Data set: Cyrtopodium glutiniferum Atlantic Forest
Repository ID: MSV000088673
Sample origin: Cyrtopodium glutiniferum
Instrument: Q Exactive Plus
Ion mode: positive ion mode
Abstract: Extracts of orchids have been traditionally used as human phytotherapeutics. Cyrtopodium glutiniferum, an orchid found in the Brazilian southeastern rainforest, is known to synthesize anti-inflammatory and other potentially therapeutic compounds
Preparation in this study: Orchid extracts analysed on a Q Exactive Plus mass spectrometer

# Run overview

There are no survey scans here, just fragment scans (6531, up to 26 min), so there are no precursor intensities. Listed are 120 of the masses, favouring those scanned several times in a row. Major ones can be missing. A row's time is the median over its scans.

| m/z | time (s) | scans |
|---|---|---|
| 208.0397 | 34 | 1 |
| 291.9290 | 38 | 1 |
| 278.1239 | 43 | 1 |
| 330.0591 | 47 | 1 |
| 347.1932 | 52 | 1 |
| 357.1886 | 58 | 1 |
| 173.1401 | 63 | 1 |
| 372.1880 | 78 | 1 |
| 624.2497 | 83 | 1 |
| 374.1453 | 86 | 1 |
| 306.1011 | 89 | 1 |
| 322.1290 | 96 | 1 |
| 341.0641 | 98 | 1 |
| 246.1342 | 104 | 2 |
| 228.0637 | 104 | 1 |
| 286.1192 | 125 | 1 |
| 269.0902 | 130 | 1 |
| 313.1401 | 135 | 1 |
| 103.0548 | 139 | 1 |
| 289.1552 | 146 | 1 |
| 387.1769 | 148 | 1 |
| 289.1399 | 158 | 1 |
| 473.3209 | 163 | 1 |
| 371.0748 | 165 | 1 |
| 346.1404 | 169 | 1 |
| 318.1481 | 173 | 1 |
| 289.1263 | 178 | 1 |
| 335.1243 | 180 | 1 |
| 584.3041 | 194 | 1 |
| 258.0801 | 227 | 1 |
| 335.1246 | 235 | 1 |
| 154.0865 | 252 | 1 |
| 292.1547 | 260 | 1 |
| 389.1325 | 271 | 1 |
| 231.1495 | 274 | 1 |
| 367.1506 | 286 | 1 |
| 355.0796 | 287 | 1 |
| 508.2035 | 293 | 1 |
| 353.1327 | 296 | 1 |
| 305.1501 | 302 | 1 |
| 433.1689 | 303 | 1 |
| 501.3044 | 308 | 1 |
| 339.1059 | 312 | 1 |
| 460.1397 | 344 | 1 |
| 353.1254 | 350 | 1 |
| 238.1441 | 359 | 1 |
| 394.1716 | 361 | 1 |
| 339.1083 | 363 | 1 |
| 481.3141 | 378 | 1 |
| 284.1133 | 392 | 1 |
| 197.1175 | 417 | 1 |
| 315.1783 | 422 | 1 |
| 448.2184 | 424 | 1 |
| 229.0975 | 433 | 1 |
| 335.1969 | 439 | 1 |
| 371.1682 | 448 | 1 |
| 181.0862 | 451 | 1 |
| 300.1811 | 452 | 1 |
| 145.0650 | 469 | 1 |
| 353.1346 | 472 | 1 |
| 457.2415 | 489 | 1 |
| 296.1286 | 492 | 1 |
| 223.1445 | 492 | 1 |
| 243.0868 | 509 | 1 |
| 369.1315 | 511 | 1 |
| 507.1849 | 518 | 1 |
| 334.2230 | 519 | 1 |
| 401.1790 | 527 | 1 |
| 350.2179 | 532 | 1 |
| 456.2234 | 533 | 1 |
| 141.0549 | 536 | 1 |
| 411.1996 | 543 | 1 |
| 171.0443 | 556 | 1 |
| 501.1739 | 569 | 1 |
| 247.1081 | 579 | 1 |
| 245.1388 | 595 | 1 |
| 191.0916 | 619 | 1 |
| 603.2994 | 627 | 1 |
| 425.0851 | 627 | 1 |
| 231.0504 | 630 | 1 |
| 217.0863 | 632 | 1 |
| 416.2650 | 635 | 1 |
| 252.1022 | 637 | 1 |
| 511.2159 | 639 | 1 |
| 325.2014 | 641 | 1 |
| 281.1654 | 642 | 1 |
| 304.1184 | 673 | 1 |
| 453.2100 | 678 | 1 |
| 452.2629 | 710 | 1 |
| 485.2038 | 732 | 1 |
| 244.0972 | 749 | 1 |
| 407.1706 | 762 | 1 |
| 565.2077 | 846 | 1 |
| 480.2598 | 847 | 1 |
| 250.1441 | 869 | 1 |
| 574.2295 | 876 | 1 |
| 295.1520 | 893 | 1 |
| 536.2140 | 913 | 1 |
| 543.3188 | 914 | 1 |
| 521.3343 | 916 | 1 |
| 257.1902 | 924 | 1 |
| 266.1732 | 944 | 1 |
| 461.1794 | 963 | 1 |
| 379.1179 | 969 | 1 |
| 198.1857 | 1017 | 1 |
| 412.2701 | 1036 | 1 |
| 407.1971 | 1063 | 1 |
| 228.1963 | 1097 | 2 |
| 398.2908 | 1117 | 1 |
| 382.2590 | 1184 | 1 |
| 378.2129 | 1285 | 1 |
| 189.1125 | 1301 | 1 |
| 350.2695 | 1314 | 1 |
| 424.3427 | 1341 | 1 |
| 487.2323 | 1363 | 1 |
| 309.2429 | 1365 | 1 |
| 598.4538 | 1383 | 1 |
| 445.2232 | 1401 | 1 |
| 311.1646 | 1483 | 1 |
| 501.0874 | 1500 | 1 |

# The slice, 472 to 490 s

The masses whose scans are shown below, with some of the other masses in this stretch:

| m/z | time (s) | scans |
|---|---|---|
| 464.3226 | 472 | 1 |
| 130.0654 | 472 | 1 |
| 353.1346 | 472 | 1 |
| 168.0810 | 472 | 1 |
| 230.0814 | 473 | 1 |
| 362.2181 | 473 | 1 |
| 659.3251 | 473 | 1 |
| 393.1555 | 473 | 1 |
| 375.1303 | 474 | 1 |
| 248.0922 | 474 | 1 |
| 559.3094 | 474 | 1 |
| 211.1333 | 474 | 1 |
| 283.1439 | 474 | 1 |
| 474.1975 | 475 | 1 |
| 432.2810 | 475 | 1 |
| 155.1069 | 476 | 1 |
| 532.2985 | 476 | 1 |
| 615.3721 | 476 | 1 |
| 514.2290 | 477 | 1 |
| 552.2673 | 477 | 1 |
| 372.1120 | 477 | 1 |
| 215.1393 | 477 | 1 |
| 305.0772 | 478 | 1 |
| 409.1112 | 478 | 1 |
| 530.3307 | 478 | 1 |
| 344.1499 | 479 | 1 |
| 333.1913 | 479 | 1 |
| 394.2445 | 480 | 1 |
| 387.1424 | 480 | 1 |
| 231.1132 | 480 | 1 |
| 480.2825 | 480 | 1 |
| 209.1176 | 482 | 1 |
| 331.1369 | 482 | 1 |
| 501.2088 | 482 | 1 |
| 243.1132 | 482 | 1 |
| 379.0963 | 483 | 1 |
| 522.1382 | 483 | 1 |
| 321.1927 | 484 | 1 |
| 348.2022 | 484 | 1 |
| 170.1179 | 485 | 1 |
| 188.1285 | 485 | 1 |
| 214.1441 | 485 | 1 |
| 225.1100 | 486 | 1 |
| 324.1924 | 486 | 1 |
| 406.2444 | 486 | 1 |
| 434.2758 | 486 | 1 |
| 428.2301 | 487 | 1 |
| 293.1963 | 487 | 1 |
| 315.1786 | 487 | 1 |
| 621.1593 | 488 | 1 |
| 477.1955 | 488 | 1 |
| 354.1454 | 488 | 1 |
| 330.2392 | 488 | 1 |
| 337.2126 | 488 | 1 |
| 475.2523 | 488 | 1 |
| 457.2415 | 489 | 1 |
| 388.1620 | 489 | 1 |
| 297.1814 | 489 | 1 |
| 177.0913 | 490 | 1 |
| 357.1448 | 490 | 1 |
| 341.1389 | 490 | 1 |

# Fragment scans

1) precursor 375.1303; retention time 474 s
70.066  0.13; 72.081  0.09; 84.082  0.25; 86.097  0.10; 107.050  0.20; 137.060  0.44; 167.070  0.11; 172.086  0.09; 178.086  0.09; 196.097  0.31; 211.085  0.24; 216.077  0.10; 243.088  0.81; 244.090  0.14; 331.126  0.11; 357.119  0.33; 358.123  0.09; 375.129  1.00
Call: Neutral losses: C5H8O4 to 243.088. Low-mass fragments fit 107.050 C7H7O+, 86.097 C5H12N+, 84.082 C5H10N+, 72.081 C4H10N+. Often a marker: 84.082 (lysine or pipecolate immonium); isomers are possible. Formula: undetermined. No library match.

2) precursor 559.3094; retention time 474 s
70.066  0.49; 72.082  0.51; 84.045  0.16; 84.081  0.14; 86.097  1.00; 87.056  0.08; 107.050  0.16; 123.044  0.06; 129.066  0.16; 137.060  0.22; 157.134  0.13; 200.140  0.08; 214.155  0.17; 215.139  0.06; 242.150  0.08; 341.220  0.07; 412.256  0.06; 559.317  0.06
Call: C24H43N6O9+; most likely C24H42N6O9 as [M+H]+. No structure assigned. This scan alone may not settle the call.
Peak formulas, by exact mass:
  559.317: precursor
  412.256: C18H38NO9+ (loss of C6H5N5)
  341.220: C16H29N4O4+
  214.155: C10H20N3O2+
  200.140: C9H18N3O2+
  157.134: C8H17N2O+
  137.060: C8H9O2+
  129.066: C5H9N2O2+
  123.044: C7H7O2+
  107.050: C7H7O+
  87.056: C3H7N2O+
  86.097: C5H12N+
  84.081: C5H10N+
  84.045: C4H6NO+
  72.082: C4H10N+
  70.066: C4H8N+

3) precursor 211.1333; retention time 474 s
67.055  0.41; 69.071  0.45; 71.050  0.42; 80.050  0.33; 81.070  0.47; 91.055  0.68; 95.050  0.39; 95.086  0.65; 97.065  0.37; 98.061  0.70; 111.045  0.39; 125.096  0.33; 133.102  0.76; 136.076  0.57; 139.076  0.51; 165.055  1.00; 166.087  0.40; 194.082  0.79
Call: The ion is C12H19O3+.
Peak formulas, by exact mass:
  139.076: C8H11O2+ (loss of C4H8O)
  133.102: C10H13+ (loss of C2H6O3)
  125.096: C8H13O+ (loss of C4H6O2)
  111.045: C6H7O2+ (loss of C6H12O)
  97.065: C6H9O+ (loss of C6H10O2)
  95.086: C7H11+ (loss of C5H8O3)
  95.050: C6H7O+ (loss of C6H12O2)
  91.055: C7H7+ (loss of C5H12O3)
  81.070: C6H9+ (loss of C6H10O3)
  71.050: C4H7O+ (loss of C8H12O2)
  69.071: C5H9+ (loss of C7H10O3)
  67.055: C5H7+ (loss of C7H12O3)
Candidates for C12H18O3 [M+H]+, with the chance of each:
  0.24 Jasmonic acid, CCC=CCC1C(=O)CCC1CC(=O)O
  0.76 not listed

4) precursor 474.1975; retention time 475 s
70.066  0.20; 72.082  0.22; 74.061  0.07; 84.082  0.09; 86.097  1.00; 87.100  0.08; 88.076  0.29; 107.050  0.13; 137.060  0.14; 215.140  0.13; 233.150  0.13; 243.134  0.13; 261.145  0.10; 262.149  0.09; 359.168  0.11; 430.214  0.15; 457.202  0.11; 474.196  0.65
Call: Low-mass fragments fit 107.050 C7H7O+, 88.076 C4H10NO+, 86.097 C5H12N+, 84.082 C5H10N+, 74.061 C3H8NO+. Often a marker: 86.097 (leucine or isoleucine immonium); isomers are possible. Formula: undetermined. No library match.

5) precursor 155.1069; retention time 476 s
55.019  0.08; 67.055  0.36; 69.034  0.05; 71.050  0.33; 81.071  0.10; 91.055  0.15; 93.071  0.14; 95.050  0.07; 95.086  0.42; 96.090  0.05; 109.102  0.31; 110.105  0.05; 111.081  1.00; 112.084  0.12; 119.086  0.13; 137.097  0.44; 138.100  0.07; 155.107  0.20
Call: C9H15O2+; most likely C9H14O2 as [M+H]+. No structure assigned.
Peak formulas, by exact mass:
  155.107: precursor
  137.097: C9H13O+ (loss of H2O)
  119.086: C9H11+ (loss of 2 H2O)
  111.081: C7H11O+ (loss of C2H4O)
  109.102: C8H13+ (loss of CH2O2)
  95.086: C7H11+ (loss of C2H4O2)
  95.050: C6H7O+ (loss of C3H8O)
  93.071: C7H9+ (loss of C2H6O2)
  91.055: C7H7+
  81.071: C6H9+ (loss of C3H6O2)
  71.050: C4H7O+ (loss of C5H8O)
  69.034: C4H5O+ (loss of C5H10O)
  67.055: C5H7+ (loss of C4H8O2)
  55.019: C3H3O+ (loss of C6H12O)

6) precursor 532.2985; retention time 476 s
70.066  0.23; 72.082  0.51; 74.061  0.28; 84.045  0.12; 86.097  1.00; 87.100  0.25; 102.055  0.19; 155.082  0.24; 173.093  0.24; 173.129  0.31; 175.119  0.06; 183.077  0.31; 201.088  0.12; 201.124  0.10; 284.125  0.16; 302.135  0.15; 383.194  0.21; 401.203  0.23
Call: C23H42N5O9+; most likely C23H41N5O9 as [M+H]+. No structure assigned.
Peak formulas, by exact mass:
  383.194: C17H27N4O6+ (loss of C6H15NO3)
  302.135: C12H20N3O6+
  284.125: C12H18N3O5+
  201.124: C9H17N2O3+
  201.088: C8H13N2O4+
  183.077: C8H11N2O3+
  175.119: C6H15N4O2+
  173.129: C8H17N2O2+
  173.093: C7H13N2O3+
  155.082: C7H11N2O2+
  102.055: C4H8NO2+
  86.097: C5H12N+
  84.045: C4H6NO+
  74.061: C3H8NO+
  72.082: C4H10N+
  70.066: C4H8N+

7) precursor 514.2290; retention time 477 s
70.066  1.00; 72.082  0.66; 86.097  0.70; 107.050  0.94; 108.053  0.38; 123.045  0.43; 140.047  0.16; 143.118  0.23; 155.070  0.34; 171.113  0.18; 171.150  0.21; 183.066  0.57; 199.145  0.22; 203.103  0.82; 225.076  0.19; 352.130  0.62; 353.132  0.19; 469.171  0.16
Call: The ion is C24H36NO11+.
Peak formulas, by exact mass:
  225.076: C11H13O5+
  183.066: C9H11O4+
  155.070: C8H11O3+
  140.047: C7H8O3+•
  123.045: C7H7O2+
  107.050: C7H7O+

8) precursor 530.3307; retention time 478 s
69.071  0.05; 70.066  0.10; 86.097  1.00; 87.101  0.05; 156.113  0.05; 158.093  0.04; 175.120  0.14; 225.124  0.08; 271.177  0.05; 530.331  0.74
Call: The ion is C23H44N7O7+.
Peak formulas, by exact mass:
  530.331: precursor
  271.177: C12H23N4O3+
  225.124: C11H17N2O3+
  175.120: C6H15N4O2+
  158.093: C6H12N3O2+
  156.113: C7H14N3O+
  86.097: C5H12N+
  70.066: C4H8N+
  69.071: C5H9+

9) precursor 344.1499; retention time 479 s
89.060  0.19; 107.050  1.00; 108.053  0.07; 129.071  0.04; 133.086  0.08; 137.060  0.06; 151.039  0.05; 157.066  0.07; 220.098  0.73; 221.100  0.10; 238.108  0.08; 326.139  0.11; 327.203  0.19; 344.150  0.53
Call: The ion is C19H22NO5+.
Peak formulas, by exact mass:
  344.150: precursor
  238.108: C12H16NO4+ (loss of C7H6O)
  220.098: C12H14NO3+ (loss of C7H8O2)
  157.066: C11H9O+ (loss of C8H13NO4)
  151.039: C8H7O3+ (loss of C11H15NO2)
  137.060: C8H9O2+
  129.071: C10H9+
  107.050: C7H7O+

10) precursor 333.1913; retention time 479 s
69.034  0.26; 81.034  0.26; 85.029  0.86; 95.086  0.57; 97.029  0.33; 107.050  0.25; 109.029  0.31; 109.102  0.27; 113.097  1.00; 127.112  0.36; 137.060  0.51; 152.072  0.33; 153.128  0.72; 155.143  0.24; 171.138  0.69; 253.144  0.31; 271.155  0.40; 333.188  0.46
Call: The ion is C16H29O7+.
Peak formulas, by exact mass:
  271.155: C14H23O5+ (loss of C2H6O2)
  253.144: C14H21O4+
  171.138: C10H19O2+ (loss of C6H10O5)
  155.143: C10H19O+ (loss of C6H10O6)
  153.128: C10H17O+ (loss of C6H12O6)
  137.060: C8H9O2+
  127.112: C8H15O+
  113.097: C7H13O+
  109.102: C8H13+
  109.029: C6H5O2+
  107.050: C7H7O+
  97.029: C5H5O2+
  95.086: C7H11+
  85.029: C4H5O2+
  81.034: C5H5O+
  69.034: C4H5O+

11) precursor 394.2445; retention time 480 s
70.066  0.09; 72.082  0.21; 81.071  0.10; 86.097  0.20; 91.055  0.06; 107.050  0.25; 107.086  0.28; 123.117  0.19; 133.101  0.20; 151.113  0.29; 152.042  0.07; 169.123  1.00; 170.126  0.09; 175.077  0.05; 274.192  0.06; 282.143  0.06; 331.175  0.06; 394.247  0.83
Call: The ion is C18H36NO8+.
Peak formulas, by exact mass:
  394.247: precursor
  175.077: C11H11O2+
  169.123: C10H17O2+
  151.113: C10H15O+
  133.101: C10H13+
  123.117: C9H15+
  107.086: C8H11+
  107.050: C7H7O+
  91.055: C7H7+
  81.071: C6H9+

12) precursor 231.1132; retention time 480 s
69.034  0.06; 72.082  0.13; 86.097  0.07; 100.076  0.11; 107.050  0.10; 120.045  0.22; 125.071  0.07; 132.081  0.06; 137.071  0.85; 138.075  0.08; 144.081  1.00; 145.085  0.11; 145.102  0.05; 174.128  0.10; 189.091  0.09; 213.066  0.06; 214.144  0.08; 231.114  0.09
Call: C13H15N2O2+; most likely C13H14N2O2 as [M+H]+. No structure assigned.
Peak formulas, by exact mass:
  231.114: precursor
  145.102: C11H13+ (loss of C2H2N2O2)
  144.081: C10H10N+ (loss of C3H5NO2)
  137.071: C7H9N2O+ (loss of C6H6O)
  132.081: C9H10N+ (loss of C4H5NO2)
  125.071: C6H9N2O+ (loss of C7H6O)
  120.045: C7H6NO+ (loss of C6H9NO)
  107.050: C7H7O+ (loss of C6H8N2O)
  100.076: C5H10NO+ (loss of C8H5NO)
  72.082: C4H10N+ (loss of C9H5NO2)
  69.034: C4H5O+ (loss of C9H10N2O)

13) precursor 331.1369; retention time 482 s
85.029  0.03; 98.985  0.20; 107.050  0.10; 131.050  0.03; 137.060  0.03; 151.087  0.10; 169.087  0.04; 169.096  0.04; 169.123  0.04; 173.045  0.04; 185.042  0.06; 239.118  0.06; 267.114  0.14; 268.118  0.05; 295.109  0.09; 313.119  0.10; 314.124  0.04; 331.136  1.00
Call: The ion is C13H24NaO8+. This ion alone may not settle the call.

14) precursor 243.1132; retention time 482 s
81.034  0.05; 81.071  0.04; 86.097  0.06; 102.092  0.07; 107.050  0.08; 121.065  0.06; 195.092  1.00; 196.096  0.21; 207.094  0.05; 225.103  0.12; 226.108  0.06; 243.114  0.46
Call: C14H15N2O2+; most likely C14H14N2O2 as [M+H]+. No structure assigned.
Peak formulas, by exact mass:
  243.114: precursor
  225.103: C14H13N2O+ (loss of H2O)
  207.094: C14H11N2+ (loss of 2 H2O)
  195.092: C13H11N2+ (loss of CH4O2)
  121.065: C8H9O+ (loss of C6H6N2O)
  107.050: C7H7O+ (loss of C7H8N2O)
  81.071: C6H9+ (loss of C8H6N2O2)
  81.034: C5H5O+ (loss of C9H10N2O)
Candidates for C14H14N2O2 [M+H]+, with the chance of each:
  0.45 Fusarindole C, OCCC(O)c1nccc2c1[nH]c1ccccc12
  0.13 2-(10-hydroxyphenazin-5-yl)ethanol, OCCN1c2ccccc2N(O)c2ccccc21
  0.05 Cordysinin E, OCC(O)Cc1nccc2c1[nH]c1ccccc12
  0.37 not listed

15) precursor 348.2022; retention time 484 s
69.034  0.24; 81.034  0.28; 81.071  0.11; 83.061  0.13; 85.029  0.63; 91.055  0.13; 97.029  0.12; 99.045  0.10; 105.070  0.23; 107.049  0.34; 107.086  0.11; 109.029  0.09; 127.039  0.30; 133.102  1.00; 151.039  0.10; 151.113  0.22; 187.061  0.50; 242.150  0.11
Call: C16H30NO7+; most likely C16H26O7 as [M+NH4]+. No structure assigned. Class: Prenol lipids.
Peak formulas, by exact mass:
  187.061: C8H11O5+ (loss of C8H19NO2)
  151.113: C10H15O+ (loss of C6H15NO6)
  151.039: C8H7O3+
  133.102: C10H13+
  127.039: C6H7O3+
  109.029: C6H5O2+
  107.086: C8H11+
  107.049: C7H7O+
  105.070: C8H9+
  99.045: C5H7O2+
  97.029: C5H5O2+
  91.055: C7H7+
  85.029: C4H5O2+
  81.071: C6H9+
  81.034: C5H5O+
  69.034: C4H5O+

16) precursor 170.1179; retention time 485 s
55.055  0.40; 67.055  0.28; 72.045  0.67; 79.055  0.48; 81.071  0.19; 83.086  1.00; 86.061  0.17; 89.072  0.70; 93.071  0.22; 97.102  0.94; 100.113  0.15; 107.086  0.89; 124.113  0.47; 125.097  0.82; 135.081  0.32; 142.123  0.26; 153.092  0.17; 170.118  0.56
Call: The ion is C9H16NO2+.
Peak formulas, by exact mass:
  170.118: precursor
  153.092: C9H13O2+ (loss of NH3)
  142.123: C8H16NO+ (loss of CO)
  135.081: C9H11O+ (loss of H2O + NH3)
  125.097: C8H13O+ (loss of CH3NO)
  124.113: C8H14N+ (loss of CH2O2)
  107.086: C8H11+ (loss of CH5NO2)
  100.113: C6H14N+ (loss of C3H2O2)
  97.102: C7H13+ (loss of C2H3NO2)
  93.071: C7H9+ (loss of C2H7NO2)
  86.061: C4H8NO+ (loss of C5H8O)
  83.086: C6H11+ (loss of C3H5NO2)
  81.071: C6H9+ (loss of C3H7NO2)
  79.055: C6H7+ (loss of C3H9NO2)
  72.045: C3H6NO+ (loss of C6H10O)
  67.055: C5H7+ (loss of C4H9NO2)
  55.055: C4H7+ (loss of C5H9NO2)

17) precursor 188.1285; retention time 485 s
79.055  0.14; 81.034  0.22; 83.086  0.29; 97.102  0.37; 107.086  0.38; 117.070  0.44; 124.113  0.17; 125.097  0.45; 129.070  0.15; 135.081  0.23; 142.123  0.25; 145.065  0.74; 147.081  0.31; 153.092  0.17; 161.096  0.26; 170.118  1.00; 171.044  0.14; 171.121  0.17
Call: The ion is C9H18NO3+.
Peak formulas, by exact mass:
  170.118: C9H16NO2+ (loss of H2O)
  153.092: C9H13O2+ (loss of H2O + NH3)
  142.123: C8H16NO+ (loss of CH2O2)
  135.081: C9H11O+ (loss of 2 H2O + NH3)
  125.097: C8H13O+ (loss of CH5NO2)
  124.113: C8H14N+ (loss of CH2O2 + H2O)
  117.070: C9H9+
  107.086: C8H11+
  97.102: C7H13+ (loss of C2H5NO3)
  83.086: C6H11+ (loss of C3H7NO3)
  81.034: C5H5O+
  79.055: C6H7+

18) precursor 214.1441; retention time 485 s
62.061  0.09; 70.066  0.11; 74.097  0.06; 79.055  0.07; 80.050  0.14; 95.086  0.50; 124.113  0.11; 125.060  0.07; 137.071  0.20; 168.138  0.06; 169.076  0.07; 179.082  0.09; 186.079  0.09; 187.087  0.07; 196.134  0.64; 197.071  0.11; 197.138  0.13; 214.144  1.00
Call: The ion is C11H20NO3+.
Peak formulas, by exact mass:
  214.144: precursor
  196.134: C11H18NO2+ (loss of H2O)
  168.138: C10H18NO+ (loss of CH2O2)
  125.060: C7H9O2+ (loss of C4H11NO)
  124.113: C8H14N+ (loss of C3H6O3)
  95.086: C7H11+ (loss of C4H9NO3)
  80.050: C5H6N+ (loss of C6H14O3)
  79.055: C6H7+ (loss of C5H13NO3)
  74.097: C4H12N+ (loss of C7H8O3)
  70.066: C4H8N+ (loss of C7H12O3)
  62.061: C2H8NO+ (loss of C9H12O2)

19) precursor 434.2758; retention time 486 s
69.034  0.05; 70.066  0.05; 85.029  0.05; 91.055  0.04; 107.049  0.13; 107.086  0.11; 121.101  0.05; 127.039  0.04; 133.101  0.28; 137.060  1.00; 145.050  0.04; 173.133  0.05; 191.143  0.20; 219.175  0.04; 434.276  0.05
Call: Tentative composition C21H40NO8+. The call may need more than this one scan.
Peak formulas, by exact mass:
  434.276: precursor
  219.175: C15H23O+
  191.143: C13H19O+
  173.133: C13H17+
  145.050: C6H9O4+
  137.060: C8H9O2+
  133.101: C10H13+
  127.039: C6H7O3+
  121.101: C9H13+
  107.086: C8H11+
  107.049: C7H7O+
  91.055: C7H7+
  85.029: C4H5O2+
  69.034: C4H5O+

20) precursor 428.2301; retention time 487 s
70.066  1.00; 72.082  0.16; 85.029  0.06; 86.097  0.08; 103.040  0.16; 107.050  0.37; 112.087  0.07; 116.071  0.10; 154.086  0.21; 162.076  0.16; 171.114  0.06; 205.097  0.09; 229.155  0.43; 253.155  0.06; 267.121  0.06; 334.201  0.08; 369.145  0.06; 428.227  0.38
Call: C22H30N5O4+; most likely C22H29N5O4 as [M+H]+. No structure assigned. Class: Carboxylic acids and derivatives. This scan alone may not settle the call.
Peak formulas, by exact mass:
  428.227: precursor
  171.114: C8H15N2O2+
  162.076: C6H12NO4+
  154.086: C8H12NO2+
  116.071: C5H10NO2+
  112.087: C5H10N3+
  107.050: C7H7O+
  103.040: C4H7O3+
  86.097: C5H12N+
  85.029: C4H5O2+
  72.082: C4H10N+
  70.066: C4H8N+

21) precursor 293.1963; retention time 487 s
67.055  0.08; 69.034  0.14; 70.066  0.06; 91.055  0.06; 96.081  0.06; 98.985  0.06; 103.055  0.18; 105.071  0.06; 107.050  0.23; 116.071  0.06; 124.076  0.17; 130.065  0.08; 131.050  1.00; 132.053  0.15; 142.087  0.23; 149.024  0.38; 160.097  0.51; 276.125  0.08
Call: C14H29O6+; most likely C14H28O6 as [M+H]+. No structure assigned.
Peak formulas, by exact mass:
  131.050: C9H7O+
  107.050: C7H7O+
  105.071: C8H9+
  103.055: C8H7+
  91.055: C7H7+
  69.034: C4H5O+
  67.055: C5H7+

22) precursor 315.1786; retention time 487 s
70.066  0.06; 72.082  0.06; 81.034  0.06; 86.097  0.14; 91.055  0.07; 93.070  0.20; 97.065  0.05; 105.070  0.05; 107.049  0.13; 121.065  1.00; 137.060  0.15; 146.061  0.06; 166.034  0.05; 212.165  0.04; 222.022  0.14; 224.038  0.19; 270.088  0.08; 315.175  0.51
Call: Comes out with scan 21, and the two masses fit one molecule, C14H28O6, as [M+H]+ there and [M+Na]+ here. Going by this scan only: Low-mass fragments fit 146.061 C9H8NO+, 121.065 C8H9O+, 107.049 C7H7O+, 97.065 C6H9O+, 93.070 C7H9+, 91.055 C7H7+, 86.097 C5H12N+, 72.082 C4H10N+. Formula: undetermined. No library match.

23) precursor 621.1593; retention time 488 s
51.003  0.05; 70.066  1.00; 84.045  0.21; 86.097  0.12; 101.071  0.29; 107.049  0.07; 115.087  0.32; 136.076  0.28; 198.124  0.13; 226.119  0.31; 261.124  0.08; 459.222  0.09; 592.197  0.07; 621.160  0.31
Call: Low-mass fragments fit 136.076 C8H10NO+, 115.087 C5H11N2O+, 107.049 C7H7O+, 101.071 C4H9N2O+, 86.097 C5H12N+, 84.045 C4H6NO+. Often a marker: 136.076 (tyrosine immonium), 84.045 (glutamate or glutamine fragment); isomers are possible. Formula: undetermined. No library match.

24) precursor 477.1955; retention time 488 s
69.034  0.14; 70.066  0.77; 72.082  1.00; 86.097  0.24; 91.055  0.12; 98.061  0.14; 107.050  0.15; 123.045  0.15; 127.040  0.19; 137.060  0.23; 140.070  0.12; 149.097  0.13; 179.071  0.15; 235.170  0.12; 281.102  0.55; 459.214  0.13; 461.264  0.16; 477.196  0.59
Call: Low-mass fragments fit 149.097 C10H13O+, 127.040 C6H7O3+, 123.045 C7H7O2+, 107.050 C7H7O+, 98.061 C5H8NO+, 91.055 C7H7+, 86.097 C5H12N+, 72.082 C4H10N+, 69.034 C4H5O+. Often a marker: 86.097 (leucine or isoleucine immonium); isomers are possible. Formula: undetermined. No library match.

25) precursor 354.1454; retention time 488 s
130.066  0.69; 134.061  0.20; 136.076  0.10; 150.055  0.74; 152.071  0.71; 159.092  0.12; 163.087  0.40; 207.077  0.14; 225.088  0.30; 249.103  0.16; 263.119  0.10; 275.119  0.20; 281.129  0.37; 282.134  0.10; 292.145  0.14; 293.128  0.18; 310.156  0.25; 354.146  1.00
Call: C19H20N3O4+; most likely C19H19N3O4 as [M+H]+. No structure assigned.
Peak formulas, by exact mass:
  354.146: precursor
  310.156: C18H20N3O2+ (loss of CO2)
  292.145: C18H18N3O+ (loss of CH2O3)
  281.129: C17H17N2O2+ (loss of C2H3NO2)
  275.119: C18H15N2O+ (loss of CH5NO3)
  263.119: C17H15N2O+ (loss of C2H5NO3)
  249.103: C16H13N2O+ (loss of C3H7NO3)
  225.088: C10H13N2O4+ (loss of C9H7N)
  207.077: C10H11N2O3+ (loss of C9H9NO)
  163.087: C9H11N2O+ (loss of C10H9NO3)
  159.092: C10H11N2+ (loss of C9H9NO4)
  152.071: C8H10NO2+
  150.055: C8H8NO2+
  136.076: C8H10NO+
  134.061: C8H8NO+
  130.066: C9H8N+
Candidates for C19H19N3O4 [M+H]+, with the chance of each:
  0.46 Cc1ncc(CO)c(C2NC(C(=O)O)Cc3c2[nH]c2ccccc32)c1O
  0.09 Cc1ncc(CO)c(C=NC(Cc2c[nH]c3ccccc23)C(=O)O)c1O
  0.03 O=C(O)C1=CC(=CC=NC(Cc2c[nH]c3ccccc23)C(=O)O)CCN1
  0.42 not listed

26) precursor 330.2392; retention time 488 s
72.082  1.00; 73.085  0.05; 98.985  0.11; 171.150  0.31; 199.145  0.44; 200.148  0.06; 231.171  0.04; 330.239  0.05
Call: C16H32N3O4+; most likely C16H31N3O4 as [M+H]+. No structure assigned.
Peak formulas, by exact mass:
  330.239: precursor
  231.171: C11H23N2O3+ (loss of C5H9NO)
  199.145: C10H19N2O2+ (loss of C6H13NO2)
  171.150: C9H19N2O+ (loss of C7H13NO3)
  72.082: C4H10N+
Candidates for C16H31N3O4 [M+H]+, with the chance of each:
  0.09 Val-Val-Leu, CC(C)CC(NC(=O)C(NC(=O)C(N)C(C)C)C(C)C)C(=O)O
  0.08 Val-Val-Ile, CCC(C)C(NC(=O)C(NC(=O)C(N)C(C)C)C(C)C)C(=O)O
  0.83 not listed

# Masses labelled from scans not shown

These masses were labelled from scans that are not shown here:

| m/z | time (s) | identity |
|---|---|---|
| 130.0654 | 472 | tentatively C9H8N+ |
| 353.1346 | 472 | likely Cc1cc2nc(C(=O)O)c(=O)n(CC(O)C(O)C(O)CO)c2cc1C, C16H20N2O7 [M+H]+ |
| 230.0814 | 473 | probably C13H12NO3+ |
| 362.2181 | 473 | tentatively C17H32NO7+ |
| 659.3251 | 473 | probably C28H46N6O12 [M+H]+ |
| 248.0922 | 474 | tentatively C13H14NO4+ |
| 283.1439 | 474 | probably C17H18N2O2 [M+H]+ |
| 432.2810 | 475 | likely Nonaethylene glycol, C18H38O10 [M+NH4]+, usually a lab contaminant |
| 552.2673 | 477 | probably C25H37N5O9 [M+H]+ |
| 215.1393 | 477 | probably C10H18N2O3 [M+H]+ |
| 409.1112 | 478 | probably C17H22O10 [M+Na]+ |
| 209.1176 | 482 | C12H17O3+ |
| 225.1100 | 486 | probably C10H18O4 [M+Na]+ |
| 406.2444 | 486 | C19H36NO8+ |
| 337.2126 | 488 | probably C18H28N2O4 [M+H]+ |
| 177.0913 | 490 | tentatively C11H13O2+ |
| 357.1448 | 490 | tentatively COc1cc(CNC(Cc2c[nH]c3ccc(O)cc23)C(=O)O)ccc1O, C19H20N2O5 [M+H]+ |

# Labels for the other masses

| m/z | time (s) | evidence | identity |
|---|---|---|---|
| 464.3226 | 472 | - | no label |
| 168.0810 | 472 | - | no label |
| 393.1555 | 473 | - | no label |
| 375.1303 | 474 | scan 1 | no label |
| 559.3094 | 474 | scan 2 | probably C24H42N6O9 [M+H]+ |
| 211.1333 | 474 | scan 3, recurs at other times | C12H19O3+ (perhaps background, or a peak's tail) |
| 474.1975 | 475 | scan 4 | no label |
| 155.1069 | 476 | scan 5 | probably C9H14O2 [M+H]+ |
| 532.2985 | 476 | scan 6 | probably C23H41N5O9 [M+H]+ |
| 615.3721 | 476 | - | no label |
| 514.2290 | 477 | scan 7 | C24H36NO11+ |
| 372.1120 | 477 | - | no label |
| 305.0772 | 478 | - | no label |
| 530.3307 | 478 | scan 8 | C23H44N7O7+ |
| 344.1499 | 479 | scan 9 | C19H22NO5+ |
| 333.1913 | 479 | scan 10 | C16H29O7+ |
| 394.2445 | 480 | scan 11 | C18H36NO8+ |
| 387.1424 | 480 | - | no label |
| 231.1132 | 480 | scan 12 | probably C13H14N2O2 [M+H]+ |
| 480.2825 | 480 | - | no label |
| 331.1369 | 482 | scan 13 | probably C13H24NaO8+ |
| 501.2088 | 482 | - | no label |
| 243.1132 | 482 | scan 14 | probably C14H14N2O2 [M+H]+ |
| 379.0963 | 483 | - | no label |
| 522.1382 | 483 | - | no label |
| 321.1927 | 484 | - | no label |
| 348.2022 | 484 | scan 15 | probably C16H26O7 [M+NH4]+ |
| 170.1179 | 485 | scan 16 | C9H16NO2+ |
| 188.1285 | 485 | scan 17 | C9H18NO3+ |
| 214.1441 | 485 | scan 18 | C11H20NO3+ |
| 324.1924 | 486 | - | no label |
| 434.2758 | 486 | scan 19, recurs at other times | tentatively C21H40NO8+ (perhaps background, or a peak's tail) |
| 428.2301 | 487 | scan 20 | probably C22H29N5O4 [M+H]+ |
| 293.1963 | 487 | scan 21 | probably C14H28O6 [M+H]+ |
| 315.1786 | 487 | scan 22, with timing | probably [M+Na]+ of the molecule that gives 293.1963 (C14H28O6) |
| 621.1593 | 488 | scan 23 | no label |
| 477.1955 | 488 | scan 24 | no label |
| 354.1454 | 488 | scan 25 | probably C19H19N3O4 [M+H]+ |
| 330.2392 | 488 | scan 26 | probably C16H31N3O4 [M+H]+ |
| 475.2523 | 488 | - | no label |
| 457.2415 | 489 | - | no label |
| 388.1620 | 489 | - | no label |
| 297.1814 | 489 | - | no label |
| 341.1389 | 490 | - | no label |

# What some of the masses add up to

- At 487 s, 2 masses probably come from one molecule, C14H28O6: 293.1963 [M+H]+ and 315.1786 [M+Na]+.